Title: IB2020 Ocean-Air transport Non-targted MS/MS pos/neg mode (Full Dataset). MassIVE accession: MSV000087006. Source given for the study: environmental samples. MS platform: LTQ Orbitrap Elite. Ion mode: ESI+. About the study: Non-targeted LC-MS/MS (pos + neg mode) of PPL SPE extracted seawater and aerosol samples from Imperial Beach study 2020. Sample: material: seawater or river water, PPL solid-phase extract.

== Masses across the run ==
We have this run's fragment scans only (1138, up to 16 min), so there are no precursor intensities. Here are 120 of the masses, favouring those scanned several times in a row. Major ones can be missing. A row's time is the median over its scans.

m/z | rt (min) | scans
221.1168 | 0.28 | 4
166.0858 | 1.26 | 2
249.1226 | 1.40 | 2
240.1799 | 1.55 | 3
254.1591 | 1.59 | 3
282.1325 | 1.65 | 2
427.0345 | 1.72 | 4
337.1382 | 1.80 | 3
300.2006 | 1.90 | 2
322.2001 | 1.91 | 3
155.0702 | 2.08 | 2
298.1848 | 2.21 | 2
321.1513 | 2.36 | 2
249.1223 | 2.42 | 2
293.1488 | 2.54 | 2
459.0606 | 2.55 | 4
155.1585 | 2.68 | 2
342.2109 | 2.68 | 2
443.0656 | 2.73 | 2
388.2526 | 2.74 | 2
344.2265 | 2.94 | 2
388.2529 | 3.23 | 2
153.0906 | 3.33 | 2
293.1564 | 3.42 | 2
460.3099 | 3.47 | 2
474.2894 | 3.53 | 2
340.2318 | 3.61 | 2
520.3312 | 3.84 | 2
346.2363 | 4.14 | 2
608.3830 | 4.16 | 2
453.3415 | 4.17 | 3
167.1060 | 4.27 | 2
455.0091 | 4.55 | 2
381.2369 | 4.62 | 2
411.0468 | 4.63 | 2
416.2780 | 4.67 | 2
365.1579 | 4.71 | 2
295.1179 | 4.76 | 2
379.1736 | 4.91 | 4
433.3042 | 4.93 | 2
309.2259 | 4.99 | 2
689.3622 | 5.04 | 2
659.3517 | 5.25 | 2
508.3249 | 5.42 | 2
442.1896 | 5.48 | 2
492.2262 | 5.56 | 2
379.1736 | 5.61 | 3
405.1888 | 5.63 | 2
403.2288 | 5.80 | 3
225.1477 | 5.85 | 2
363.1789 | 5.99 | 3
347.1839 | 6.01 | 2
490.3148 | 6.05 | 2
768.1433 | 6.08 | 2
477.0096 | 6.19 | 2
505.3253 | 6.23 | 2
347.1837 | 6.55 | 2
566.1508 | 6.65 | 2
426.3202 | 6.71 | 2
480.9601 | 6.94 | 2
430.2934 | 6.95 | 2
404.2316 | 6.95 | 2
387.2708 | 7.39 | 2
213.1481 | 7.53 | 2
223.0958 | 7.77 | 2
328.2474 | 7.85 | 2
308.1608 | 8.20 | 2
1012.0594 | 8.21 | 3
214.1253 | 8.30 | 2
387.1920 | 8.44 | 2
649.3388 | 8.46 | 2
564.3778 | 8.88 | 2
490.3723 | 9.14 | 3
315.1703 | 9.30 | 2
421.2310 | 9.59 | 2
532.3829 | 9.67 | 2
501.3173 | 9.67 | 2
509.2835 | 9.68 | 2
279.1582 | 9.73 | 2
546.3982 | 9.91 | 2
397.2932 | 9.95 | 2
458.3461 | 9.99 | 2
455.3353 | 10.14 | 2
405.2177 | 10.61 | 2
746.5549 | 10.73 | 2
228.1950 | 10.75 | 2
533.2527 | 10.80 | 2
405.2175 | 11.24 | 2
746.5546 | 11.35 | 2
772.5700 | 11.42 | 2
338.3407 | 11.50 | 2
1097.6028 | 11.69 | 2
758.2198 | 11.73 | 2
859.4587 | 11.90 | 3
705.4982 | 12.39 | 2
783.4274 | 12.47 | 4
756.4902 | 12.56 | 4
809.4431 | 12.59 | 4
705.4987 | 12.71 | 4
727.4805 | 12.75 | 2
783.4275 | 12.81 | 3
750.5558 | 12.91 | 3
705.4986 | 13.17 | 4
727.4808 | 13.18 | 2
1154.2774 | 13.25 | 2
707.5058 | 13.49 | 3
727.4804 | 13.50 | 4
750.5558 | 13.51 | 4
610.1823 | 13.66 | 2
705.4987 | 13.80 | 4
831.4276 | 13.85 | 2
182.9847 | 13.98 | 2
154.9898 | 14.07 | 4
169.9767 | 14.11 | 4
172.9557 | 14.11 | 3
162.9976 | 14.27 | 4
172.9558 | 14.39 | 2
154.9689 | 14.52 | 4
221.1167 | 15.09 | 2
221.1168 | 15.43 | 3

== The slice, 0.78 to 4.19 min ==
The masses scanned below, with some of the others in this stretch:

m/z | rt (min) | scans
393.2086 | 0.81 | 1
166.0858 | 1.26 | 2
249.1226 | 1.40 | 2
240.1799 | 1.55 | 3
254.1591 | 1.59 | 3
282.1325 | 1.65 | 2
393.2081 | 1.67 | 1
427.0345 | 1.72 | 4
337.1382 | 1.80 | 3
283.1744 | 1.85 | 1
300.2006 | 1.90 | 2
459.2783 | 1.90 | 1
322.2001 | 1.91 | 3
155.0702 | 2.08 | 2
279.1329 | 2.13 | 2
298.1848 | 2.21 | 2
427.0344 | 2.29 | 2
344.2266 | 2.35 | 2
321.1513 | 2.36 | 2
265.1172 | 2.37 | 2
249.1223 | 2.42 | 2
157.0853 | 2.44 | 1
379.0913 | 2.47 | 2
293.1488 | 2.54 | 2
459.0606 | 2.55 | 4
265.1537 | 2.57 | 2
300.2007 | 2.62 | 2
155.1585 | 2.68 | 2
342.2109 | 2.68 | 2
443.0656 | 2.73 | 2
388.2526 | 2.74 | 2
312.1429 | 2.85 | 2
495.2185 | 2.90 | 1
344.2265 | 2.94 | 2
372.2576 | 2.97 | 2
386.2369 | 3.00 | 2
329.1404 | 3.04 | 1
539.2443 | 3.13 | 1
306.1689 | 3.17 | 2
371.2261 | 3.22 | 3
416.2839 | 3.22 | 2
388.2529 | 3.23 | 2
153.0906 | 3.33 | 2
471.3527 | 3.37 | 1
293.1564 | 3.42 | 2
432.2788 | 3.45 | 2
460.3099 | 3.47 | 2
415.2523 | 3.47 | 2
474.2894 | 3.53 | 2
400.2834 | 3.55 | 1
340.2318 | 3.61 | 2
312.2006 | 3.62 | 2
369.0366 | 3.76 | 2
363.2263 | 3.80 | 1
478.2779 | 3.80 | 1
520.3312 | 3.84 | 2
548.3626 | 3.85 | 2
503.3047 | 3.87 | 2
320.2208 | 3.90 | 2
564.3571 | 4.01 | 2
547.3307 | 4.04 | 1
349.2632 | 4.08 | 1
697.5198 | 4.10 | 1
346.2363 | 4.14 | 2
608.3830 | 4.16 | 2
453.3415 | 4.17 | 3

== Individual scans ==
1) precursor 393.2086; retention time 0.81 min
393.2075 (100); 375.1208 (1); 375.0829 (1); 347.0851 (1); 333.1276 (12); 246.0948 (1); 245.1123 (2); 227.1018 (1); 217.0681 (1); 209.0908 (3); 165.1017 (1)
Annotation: Tentative composition C16H34NaO9+. Another ion of the same compound would help confirm this.

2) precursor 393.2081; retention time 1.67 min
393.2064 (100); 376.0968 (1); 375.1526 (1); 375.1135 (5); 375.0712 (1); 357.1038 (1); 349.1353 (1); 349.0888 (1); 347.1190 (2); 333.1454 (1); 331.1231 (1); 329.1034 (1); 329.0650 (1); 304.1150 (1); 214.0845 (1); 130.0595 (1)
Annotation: The ion is C16H34NaO9+. Another ion of the same compound would help confirm this.

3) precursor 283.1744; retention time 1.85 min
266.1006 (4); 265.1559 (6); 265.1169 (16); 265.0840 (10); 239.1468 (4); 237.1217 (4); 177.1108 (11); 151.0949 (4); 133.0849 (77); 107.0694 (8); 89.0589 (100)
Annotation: Ranked ion formulas (unconfirmed): C12H27O7+, score 0.80. If right, neutral C12H26O7, [M+H]+. Under C12H27O7+: assigned ions: 239.1468 C10H23O6+, 177.1108 C8H17O4+, 151.0949 C6H15O4+, 133.0849 C6H13O3+, 107.0694 C4H11O3+, 89.0589 C4H9O2+. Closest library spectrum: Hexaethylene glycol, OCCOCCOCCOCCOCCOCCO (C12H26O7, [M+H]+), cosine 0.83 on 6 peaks; too weak to name it.

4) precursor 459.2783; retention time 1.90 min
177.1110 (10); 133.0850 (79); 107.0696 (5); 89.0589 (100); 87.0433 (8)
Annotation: [M+H]+ of C20H42O11, probably decaethylene glycol, OCCOCCOCCOCCOCCOCCOCCOCCOCCOCCO. Likely class: Organooxygen compounds.
Chance of each structure for C20H42O11 [M+H]+: decaethylene glycol, OCCOCCOCCOCCOCCOCCOCCOCCOCCOCCO: 71%; something else: 29%
Fragment ions: 87.0433 = C4H7O2+; 89.0589 = C4H9O2+ (piece *CCOCCO); 107.0696 = C4H11O3+ (piece *OCCOCCO); 133.0850 = C6H13O3+ (piece *CCOCCOCCO); 177.1110 = C8H17O4+ (piece *CCOCCOCCOCCO)

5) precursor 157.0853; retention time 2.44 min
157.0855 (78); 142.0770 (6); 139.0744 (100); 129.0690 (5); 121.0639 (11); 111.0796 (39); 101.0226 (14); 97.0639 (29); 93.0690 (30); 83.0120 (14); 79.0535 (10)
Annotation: The ion is C8H13O3+.
Fragment ions: 79.0535 = C6H7+ (C2H6O3 lost); 83.0120 = C4H3O2+ (C4H10O lost); 93.0690 = C7H9+ (CH2O2 + H2O lost); 97.0639 = C6H9O+ (C2H4O2 lost); 101.0226 = C4H5O3+ (C4H8 lost); 111.0796 = C7H11O+ (CH2O2 lost); 121.0639 = C8H9O+ (2 H2O lost); 139.0744 = C8H11O2+ (H2O lost); 157.0855 = C8H13O3+ (precursor)

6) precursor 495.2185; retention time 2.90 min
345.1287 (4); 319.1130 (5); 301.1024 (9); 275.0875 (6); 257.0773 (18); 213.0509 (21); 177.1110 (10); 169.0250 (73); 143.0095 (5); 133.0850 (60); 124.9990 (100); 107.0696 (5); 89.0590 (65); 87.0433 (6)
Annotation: C18H40O13P+; most likely C18H39O13P as [M+H]+. No structure assigned.
Chance of each structure for C18H39O13P [M+H]+: O=P(O)(O)OCCOCCOCCOCCOCCOCCOCCOCCOCCO (in silico): 19%; tris[2-[2-(2-hydroxyethoxy)ethoxy]ethyl] phosphate, O=P(OCCOCCOCCO)(OCCOCCOCCO)OCCOCCOCCO: 5%; something else: 76%
Fragment ions: 87.0433 = C4H7O2+; 89.0590 = C4H9O2+; 107.0696 = C4H11O3+; 124.9990 = C2H6O4P+; 133.0850 = C6H13O3+; 143.0095 = C2H8O5P+; 169.0250 = C4H10O5P+; 177.1110 = C8H17O4+; 213.0509 = C6H14O6P+; 257.0773 = C8H18O7P+; 275.0875 = C8H20O8P+; 301.1024 = C10H22O8P+; 319.1130 = C10H24O9P+; 345.1287 = C12H26O9P+

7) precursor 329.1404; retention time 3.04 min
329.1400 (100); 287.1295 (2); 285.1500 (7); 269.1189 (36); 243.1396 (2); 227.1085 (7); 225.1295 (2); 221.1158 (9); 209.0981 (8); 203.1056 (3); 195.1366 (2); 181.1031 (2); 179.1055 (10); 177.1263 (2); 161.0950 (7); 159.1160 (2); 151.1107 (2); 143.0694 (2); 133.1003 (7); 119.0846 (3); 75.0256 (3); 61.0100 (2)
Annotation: Level 4: C16H24O5S | [M+H]+.
Fragment ions: 61.0100 = C2H5S+; 75.0256 = C3H7S+; 119.0846 = C9H11+; 133.1003 = C10H13+; 143.0694 = C7H11O3+; 151.1107 = C10H15O+; 159.1160 = C12H15+; 161.0950 = C11H13O+; 177.1263 = C12H17O+; 179.1055 = C11H15O2+; 181.1031 = C11H17S+; 195.1366 = C12H19O2+; 203.1056 = C13H15O2+; 209.0981 = C12H17OS+; 221.1158 = C13H17O3+; 225.1295 = C13H21OS+; 227.1085 = C12H19O2S+; 243.1396 = C13H23O2S+ (C3H2O3 lost); 269.1189 = C14H21O3S+ (C2H4O2 lost); 285.1500 = C15H25O3S+ (CO2 lost); 287.1295 = C14H23O4S+ (C2H2O lost); 329.1400 = C16H25O5S+ (precursor)

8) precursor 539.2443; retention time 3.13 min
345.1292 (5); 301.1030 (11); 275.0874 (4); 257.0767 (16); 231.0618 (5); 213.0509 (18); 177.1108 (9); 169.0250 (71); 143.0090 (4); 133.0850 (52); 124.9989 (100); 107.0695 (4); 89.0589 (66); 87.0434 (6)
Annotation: C20H44O14P+; most likely C20H43O14P as [M+H]+. No structure assigned. Likely class: Organic phosphoric acids and derivatives.
Chance of each structure for C20H43O14P [M+H]+: O=P(O)(O)OCCOCCOCCOCCOCCOCCOCCOCCOCCOCCO (in silico): 9%; O=P(O)(OCCOCCOCCOCCOCCO)OCCOCCOCCOCCOCCO (in silico): 8%; something else: 83%
Fragment ions: 87.0434 = C4H7O2+; 89.0589 = C4H9O2+; 107.0695 = C4H11O3+; 124.9989 = C2H6O4P+; 133.0850 = C6H13O3+; 143.0090 = C2H8O5P+; 169.0250 = C4H10O5P+; 177.1108 = C8H17O4+; 213.0509 = C6H14O6P+; 231.0618 = C6H16O7P+; 257.0767 = C8H18O7P+; 275.0874 = C8H20O8P+; 301.1030 = C10H22O8P+; 345.1292 = C12H26O9P+

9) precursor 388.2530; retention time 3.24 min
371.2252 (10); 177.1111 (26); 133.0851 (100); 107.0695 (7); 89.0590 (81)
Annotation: Best structure, with high confidence: Octaethylene glycol, OCCOCCOCCOCCOCCOCCOCCOCCO (C16H34O9, [M+NH4]+).
Chance of each structure for C16H34O9 [M+NH4]+: Octaethylene glycol, OCCOCCOCCOCCOCCOCCOCCOCCO: 90%; something else: 10%
Fragment ions: 89.0590 = C4H9O2+ (piece *CCOCCO); 107.0695 = C4H11O3+ (piece *OCCOCCO); 133.0851 = C6H13O3+ (piece *CCOCCOCCO); 177.1111 = C8H17O4+ (piece *CCOCCOCCOCCO); 371.2252 = C16H35O9+ (NH3 lost)

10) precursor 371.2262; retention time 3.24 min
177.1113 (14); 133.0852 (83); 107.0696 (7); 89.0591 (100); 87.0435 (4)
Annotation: The ion is C16H35O9+. Likely class: Organooxygen compounds.
Fragment ions: 87.0435 = C4H7O2+; 89.0591 = C4H9O2+; 107.0696 = C4H11O3+; 133.0852 = C6H13O3+; 177.1113 = C8H17O4+

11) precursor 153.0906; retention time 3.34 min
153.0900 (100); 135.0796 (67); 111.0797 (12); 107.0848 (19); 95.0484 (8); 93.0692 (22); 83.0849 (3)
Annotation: The ion is C9H13O2+.
Fragment ions: 83.0849 = C6H11+ (C3H2O2 lost); 93.0692 = C7H9+ (C2H4O2 lost); 95.0484 = C6H7O+ (C3H6O lost); 107.0848 = C8H11+ (CH2O2 lost); 111.0797 = C7H11O+ (C2H2O lost); 135.0796 = C9H11O+ (H2O lost); 153.0900 = C9H13O2+ (precursor)

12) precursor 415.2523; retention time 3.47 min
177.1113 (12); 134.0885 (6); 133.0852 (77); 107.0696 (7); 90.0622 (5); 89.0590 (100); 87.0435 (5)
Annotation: Level 3: C18H38O10 | [M+H]+ | Nonaethylene glycol or isomer | C(COCCOCCOCCOCCO)OCCOCCOCCOCCO.
Fragment ions: 87.0435 = C4H7O2+; 89.0590 = C4H9O2+; 107.0696 = C4H11O3+; 133.0852 = C6H13O3+; 177.1113 = C8H17O4+

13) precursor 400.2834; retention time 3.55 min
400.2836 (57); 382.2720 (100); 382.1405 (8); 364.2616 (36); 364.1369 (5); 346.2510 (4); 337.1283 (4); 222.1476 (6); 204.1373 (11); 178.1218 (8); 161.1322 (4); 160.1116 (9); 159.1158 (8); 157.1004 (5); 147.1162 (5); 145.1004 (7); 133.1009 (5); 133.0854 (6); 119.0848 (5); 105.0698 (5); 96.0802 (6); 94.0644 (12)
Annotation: C25H38NO3+; most likely C25H37NO3 as [M+H]+. No structure assigned.
Fragment ions: 94.0644 = C6H8N+; 96.0802 = C6H10N+; 105.0698 = C8H9+; 119.0848 = C9H11+; 133.1009 = C10H13+; 145.1004 = C11H13+; 147.1162 = C11H15+; 157.1004 = C12H13+; 159.1158 = C12H15+; 160.1116 = C11H14N+; 161.1322 = C12H17+; 178.1218 = C11H16NO+; 204.1373 = C13H18NO+; 222.1476 = C13H20NO2+; 346.2510 = C25H32N+ (3 H2O lost); 364.2616 = C25H34NO+ (2 H2O lost); 382.2720 = C25H36NO2+ (H2O lost); 400.2836 = C25H38NO3+ (precursor)

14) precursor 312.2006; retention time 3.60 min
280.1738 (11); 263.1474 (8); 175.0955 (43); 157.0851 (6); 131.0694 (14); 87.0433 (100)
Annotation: C13H30NO7+; most likely C13H26O7 as [M+NH4]+. No structure assigned.
Chance of each structure for C13H26O7 [M+NH4]+: COCCOCCOCCOCCOCCOC(C)=O: 18%; 2-methoxy-1,4,7,10,13,16-hexaoxacyclooctadecane, COC1COCCOCCOCCOCCOCCO1: 7%; COCCOCCOCCOCCOCCOCC=O: 3%; something else: 72%
Fragment ions: 87.0433 = C4H7O2+; 131.0694 = C6H11O3+; 157.0851 = C8H13O3+; 263.1474 = C12H23O6+; 280.1738 = C12H26NO6+ (CH4O lost)

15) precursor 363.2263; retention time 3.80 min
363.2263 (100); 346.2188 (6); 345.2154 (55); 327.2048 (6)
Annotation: C20H31N2O4+; most likely C20H30N2O4 as [M+H]+. No structure assigned.
Fragment ions: 327.2048 = C20H27N2O2+ (2 H2O lost); 345.2154 = C20H29N2O3+ (H2O lost); 363.2263 = C20H31N2O4+ (precursor)

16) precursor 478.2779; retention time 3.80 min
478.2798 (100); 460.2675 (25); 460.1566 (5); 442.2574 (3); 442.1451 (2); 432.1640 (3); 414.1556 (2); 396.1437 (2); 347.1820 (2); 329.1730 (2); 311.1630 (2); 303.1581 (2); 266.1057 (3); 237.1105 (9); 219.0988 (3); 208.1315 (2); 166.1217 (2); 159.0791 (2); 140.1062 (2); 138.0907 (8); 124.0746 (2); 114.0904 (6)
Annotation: Small ions: 166.1217 C10H16NO+, 140.1062 C8H14NO+, 138.0907 C8H12NO+, 124.0746 C7H10NO+, 114.0904 C6H12NO+. No formula scored well. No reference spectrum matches.

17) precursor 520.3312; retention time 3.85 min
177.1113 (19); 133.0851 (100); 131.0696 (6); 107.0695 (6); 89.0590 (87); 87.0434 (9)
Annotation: [M+NH4]+, C22H46O12, C(COCCOCCOCCOCCOCCOCCOCCOCCO)OCCOCCO, undecaethylene glycol [level 2] A positional isomer or stereoisomer could give the same spectrum.
Fragment ions: 87.0434 = C4H7O2+; 89.0590 = C4H9O2+ (piece *CCOCCO); 131.0696 = C6H11O3+; 133.0851 = C6H13O3+ (piece *CCOCCOCCO); 177.1113 = C8H17O4+ (piece *CCOCCOCCOCCO)

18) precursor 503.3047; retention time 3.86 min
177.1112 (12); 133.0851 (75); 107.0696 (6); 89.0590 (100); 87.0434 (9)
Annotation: Elutes with scan 17, and together they fit one molecule, C22H46O12, as [M+NH4]+ there and [M+H]+ here. C22H46O12, seen as [M+H]+. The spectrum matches undecaethylene glycol, OCCOCCOCCOCCOCCOCCOCCOCCOCCOCCOCCO (MSI level 2).
Fragment ions: 87.0434 = C4H7O2+; 89.0590 = C4H9O2+ (piece *CCOCCO); 107.0696 = C4H11O3+ (piece *OCCOCCO); 133.0851 = C6H13O3+ (piece *CCOCCOCCO); 177.1112 = C8H17O4+ (piece *CCOCCOCCOCCO)

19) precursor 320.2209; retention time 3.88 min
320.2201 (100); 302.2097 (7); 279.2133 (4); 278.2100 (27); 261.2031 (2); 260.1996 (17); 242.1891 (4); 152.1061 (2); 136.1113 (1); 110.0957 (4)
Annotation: C19H30NO3+; most likely C19H29NO3 as [M+H]+. No structure assigned.
Fragment ions: 110.0957 = C7H12N+; 136.1113 = C9H14N+; 152.1061 = C9H14NO+; 242.1891 = C17H24N+ (C2H6O3 lost); 260.1996 = C17H26NO+ (C2H4O2 lost); 278.2100 = C17H28NO2+ (C2H2O lost); 302.2097 = C19H28NO2+ (H2O lost); 320.2201 = C19H30NO3+ (precursor)

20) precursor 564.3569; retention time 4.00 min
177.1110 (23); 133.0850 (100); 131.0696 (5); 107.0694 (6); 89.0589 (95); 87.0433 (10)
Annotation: Tentative: dodecaethylene glycol (C24H50O13, [M+NH4]+), C(COCCOCCOCCOCCO)OCCOCCOCCOCCOCCOCCOCCO, or a close isomer.
Fragment ions: 87.0433 = C4H7O2+; 89.0589 = C4H9O2+; 131.0696 = C6H11O3+; 133.0850 = C6H13O3+; 177.1110 = C8H17O4+

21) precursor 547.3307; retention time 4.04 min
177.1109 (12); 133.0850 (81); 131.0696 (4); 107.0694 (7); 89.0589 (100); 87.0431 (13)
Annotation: Comes out with scan 20, and together they fit one molecule, C24H50O13, as [M+NH4]+ there and [M+H]+ here. [M+H]+ of C24H50O13, probably dodecaethylene glycol, OCCOCCOCCOCCOCCOCCOCCOCCOCCOCCOCCOCCO. Likely class: Organooxygen compounds.
Chance of each structure for C24H50O13 [M+H]+: dodecaethylene glycol, OCCOCCOCCOCCOCCOCCOCCOCCOCCOCCOCCOCCO: 82%; something else: 18%
Fragment ions: 87.0431 = C4H7O2+; 89.0589 = C4H9O2+ (piece *CCOCCO); 107.0694 = C4H11O3+ (piece *OCCOCCO); 131.0696 = C6H11O3+; 133.0850 = C6H13O3+ (piece *CCOCCOCCO); 177.1109 = C8H17O4+ (piece *CCOCCOCCOCCO)

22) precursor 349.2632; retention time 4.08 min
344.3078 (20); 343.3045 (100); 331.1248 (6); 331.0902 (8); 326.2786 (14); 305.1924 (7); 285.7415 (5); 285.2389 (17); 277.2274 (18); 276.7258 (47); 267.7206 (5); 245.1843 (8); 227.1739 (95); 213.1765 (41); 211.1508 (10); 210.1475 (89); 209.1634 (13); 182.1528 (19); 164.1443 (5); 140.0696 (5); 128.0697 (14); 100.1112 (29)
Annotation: Small ions: 128.0697 C6H10NO2+, 100.1112 C6H14N+. No formula scored well. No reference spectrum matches.

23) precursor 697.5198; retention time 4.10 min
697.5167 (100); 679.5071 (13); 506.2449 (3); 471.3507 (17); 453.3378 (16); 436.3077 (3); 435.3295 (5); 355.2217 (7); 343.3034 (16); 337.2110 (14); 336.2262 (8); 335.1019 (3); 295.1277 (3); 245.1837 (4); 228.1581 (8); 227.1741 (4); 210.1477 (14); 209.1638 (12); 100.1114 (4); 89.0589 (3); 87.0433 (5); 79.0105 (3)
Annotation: [M+H]+ of C36H68N6O7, probably NCCCCCCNC(=O)CCCCC(=O)NCCCCCCNC(=O)CCCCC(=O)NCCCCCCNC(=O)CCCCC(=O)O.
Chance of each structure for C36H68N6O7 [M+H]+: NCCCCCCNC(=O)CCCCC(=O)NCCCCCCNC(=O)CCCCC(=O)NCCCCCCNC(=O)CCCCC(=O)O: 82%; something else: 18%
Fragment ions: 87.0433 = C4H7O2+ (piece *CCCC(=O)O); 100.1114 = C6H14N+ (piece *CCCCCCN); 209.1638 = C12H21N2O+; 210.1477 = C12H20NO2+; 227.1741 = C12H23N2O2+ (piece *C(=O)CCCCC(=O)NCCCCCCN); 228.1581 = C12H22NO3+ (piece *CCCCCCNC(=O)CCCCC(=O)O); 245.1837 = C12H25N2O3+ (piece *NCCCCCCNC(=O)CCCCC(=O)O); 336.2262 = C18H30N3O3+; 343.3034 = C18H39N4O2+ (piece *NCCCCCCNC(=O)CCCCC(=O)NCCCCCCN); 355.2217 = C19H27N6O+; 471.3507 = C24H47N4O5+ (piece *NCCCCCCNC(=O)CCCCC(=O)NCCCCCCNC(=O)CCCCC(=O)O); 679.5071 = C36H67N6O6+ (H2O lost); 697.5167 = C36H69N6O7+ (precursor)

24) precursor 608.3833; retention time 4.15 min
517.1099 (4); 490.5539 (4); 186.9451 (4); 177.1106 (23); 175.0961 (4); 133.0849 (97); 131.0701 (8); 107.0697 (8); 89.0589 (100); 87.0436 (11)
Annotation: Best structure, with high confidence: HO-PEG13-OH, OCCOCCOCCOCCOCCOCCOCCOCCOCCOCCOCCOCCOCCO (C26H54O14, [M+NH4]+). Likely class: Organooxygen compounds.
Chance of each structure for C26H54O14 [M+NH4]+: HO-PEG13-OH, OCCOCCOCCOCCOCCOCCOCCOCCOCCOCCOCCOCCOCCO: 95%; something else: 5%
Fragment ions: 87.0436 = C4H7O2+; 89.0589 = C4H9O2+ (piece *CCOCCO); 107.0697 = C4H11O3+ (piece *OCCOCCO); 131.0701 = C6H11O3+; 133.0849 = C6H13O3+ (piece *CCOCCOCCO); 175.0961 = C8H15O4+; 177.1106 = C8H17O4+ (piece *CCOCCOCCOCCO)

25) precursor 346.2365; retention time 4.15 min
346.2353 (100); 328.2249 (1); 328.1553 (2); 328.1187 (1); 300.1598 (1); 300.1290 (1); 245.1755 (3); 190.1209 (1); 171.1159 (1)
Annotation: The ion is C21H32NO3+.
Chance of each structure for C21H31NO3 [M+H]+: C=C1C2CCC3(C1O)C1CC4C5(C)CCC(O)C4(C1N(C)C5)C3C2O: 20%; CC12CCC3C(CCC4CCN5CCC43C5O)C1CC1OC(=O)CC12: 3%; CCN1CC2(C)CCC(O)C34C5CC6C=CC(O)(C(CC23)C14)C5C6O (in silico): 3%; something else: 74%
Fragment ions: 171.1159 = C13H15+; 190.1209 = C12H16NO+; 245.1755 = C16H23NO+•; 328.2249 = C21H30NO2+ (H2O lost); 346.2353 = C21H32NO3+ (precursor)

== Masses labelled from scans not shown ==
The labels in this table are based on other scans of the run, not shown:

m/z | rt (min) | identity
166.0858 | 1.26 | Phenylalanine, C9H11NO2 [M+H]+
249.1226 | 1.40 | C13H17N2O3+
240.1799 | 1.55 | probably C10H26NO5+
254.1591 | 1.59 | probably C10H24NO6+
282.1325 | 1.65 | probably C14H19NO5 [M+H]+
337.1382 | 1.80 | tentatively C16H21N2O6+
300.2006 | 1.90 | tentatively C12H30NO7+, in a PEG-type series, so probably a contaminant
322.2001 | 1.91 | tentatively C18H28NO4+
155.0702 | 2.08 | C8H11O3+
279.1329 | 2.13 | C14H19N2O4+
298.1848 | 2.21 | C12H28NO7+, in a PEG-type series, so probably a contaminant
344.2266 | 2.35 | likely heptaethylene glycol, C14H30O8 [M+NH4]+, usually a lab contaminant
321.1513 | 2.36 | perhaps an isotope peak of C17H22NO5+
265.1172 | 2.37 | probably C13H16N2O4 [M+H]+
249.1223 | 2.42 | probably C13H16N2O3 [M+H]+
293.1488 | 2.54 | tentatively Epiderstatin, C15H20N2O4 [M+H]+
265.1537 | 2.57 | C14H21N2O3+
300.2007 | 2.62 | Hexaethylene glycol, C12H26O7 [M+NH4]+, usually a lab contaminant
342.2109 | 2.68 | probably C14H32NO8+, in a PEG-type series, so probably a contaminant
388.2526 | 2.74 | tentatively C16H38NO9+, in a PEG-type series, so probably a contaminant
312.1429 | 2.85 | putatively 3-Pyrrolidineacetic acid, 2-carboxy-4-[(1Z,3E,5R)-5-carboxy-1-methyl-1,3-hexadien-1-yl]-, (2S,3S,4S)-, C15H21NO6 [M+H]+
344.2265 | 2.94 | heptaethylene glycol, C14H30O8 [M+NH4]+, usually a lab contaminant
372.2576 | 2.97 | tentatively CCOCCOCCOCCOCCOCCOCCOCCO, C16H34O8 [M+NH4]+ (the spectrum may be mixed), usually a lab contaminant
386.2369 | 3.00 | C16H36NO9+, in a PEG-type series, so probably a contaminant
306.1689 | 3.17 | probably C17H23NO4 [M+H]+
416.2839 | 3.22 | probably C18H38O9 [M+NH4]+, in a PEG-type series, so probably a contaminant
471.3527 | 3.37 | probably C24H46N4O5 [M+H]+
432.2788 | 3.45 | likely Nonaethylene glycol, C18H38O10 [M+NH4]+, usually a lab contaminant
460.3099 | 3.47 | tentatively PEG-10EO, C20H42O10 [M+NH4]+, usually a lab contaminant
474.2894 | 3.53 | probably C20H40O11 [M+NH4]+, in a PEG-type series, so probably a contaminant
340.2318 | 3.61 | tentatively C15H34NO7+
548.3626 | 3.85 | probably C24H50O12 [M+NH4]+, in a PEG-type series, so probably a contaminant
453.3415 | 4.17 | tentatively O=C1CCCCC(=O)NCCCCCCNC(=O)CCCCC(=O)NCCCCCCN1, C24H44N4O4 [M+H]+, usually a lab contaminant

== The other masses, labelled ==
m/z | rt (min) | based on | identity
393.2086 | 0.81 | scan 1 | tentatively C16H34NaO9+
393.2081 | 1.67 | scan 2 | probably C16H34NaO9+
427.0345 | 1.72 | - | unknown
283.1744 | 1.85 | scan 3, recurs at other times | unknown (perhaps background, or a peak's tail)
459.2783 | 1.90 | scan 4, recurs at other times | likely decaethylene glycol, C20H42O11 [M+H]+, usually a lab contaminant (perhaps background, or a peak's tail)
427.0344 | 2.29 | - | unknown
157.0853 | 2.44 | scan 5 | C8H13O3+
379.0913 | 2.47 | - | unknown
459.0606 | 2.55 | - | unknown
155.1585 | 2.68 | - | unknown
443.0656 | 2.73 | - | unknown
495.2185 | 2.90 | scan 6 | probably C18H39O13P [M+H]+
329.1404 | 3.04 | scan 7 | probably C16H24O5S [M+H]+
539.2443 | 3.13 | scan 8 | probably C20H43O14P [M+H]+
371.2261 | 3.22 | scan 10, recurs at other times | C16H35O9+ (perhaps background, or a peak's tail)
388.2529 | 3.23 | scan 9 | Octaethylene glycol, C16H34O9 [M+NH4]+, usually a lab contaminant
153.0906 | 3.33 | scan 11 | C9H13O2+
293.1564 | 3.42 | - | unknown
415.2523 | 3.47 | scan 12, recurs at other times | tentatively Nonaethylene glycol or an isomer, C18H38O10 [M+H]+, usually a lab contaminant (perhaps background, or a peak's tail)
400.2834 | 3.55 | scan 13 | probably C25H37NO3 [M+H]+
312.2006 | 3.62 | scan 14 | probably C13H26O7 [M+NH4]+
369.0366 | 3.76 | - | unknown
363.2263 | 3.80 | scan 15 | probably C20H30N2O4 [M+H]+
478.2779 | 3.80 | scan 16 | unknown
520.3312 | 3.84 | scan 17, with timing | probably [M+NH4]+ of the molecule that gives 503.3047 (putatively undecaethylene glycol), usually a lab contaminant
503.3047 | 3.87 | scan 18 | putatively undecaethylene glycol, C22H46O12 [M+H]+, usually a lab contaminant
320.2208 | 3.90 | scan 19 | probably C19H29NO3 [M+H]+
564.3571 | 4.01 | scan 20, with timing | probably [M+NH4]+ of the molecule that gives 547.3307 (likely dodecaethylene glycol), usually a lab contaminant
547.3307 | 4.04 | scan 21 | likely dodecaethylene glycol, C24H50O13 [M+H]+, usually a lab contaminant
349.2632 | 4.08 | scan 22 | unknown
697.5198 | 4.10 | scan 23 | likely NCCCCCCNC(=O)CCCCC(=O)NCCCCCCNC(=O)CCCCC(=O)NCCCCCCNC(=O)CCCCC(=O)O, C36H68N6O7 [M+H]+, usually a lab contaminant
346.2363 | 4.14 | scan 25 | C21H32NO3+
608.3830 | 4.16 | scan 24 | HO-PEG13-OH, C26H54O14 [M+NH4]+, usually a lab contaminant

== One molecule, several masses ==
- At 3.87 min, 2 masses probably come from one molecule, putatively undecaethylene glycol (C22H46O12), usually a lab contaminant: 503.3047 [M+H]+ and 520.3312 [M+NH4]+.
- At 4.04 min, 2 masses probably come from one molecule, likely dodecaethylene glycol (C24H50O13), usually a lab contaminant: 547.3307 [M+H]+ and 564.3571 [M+NH4]+.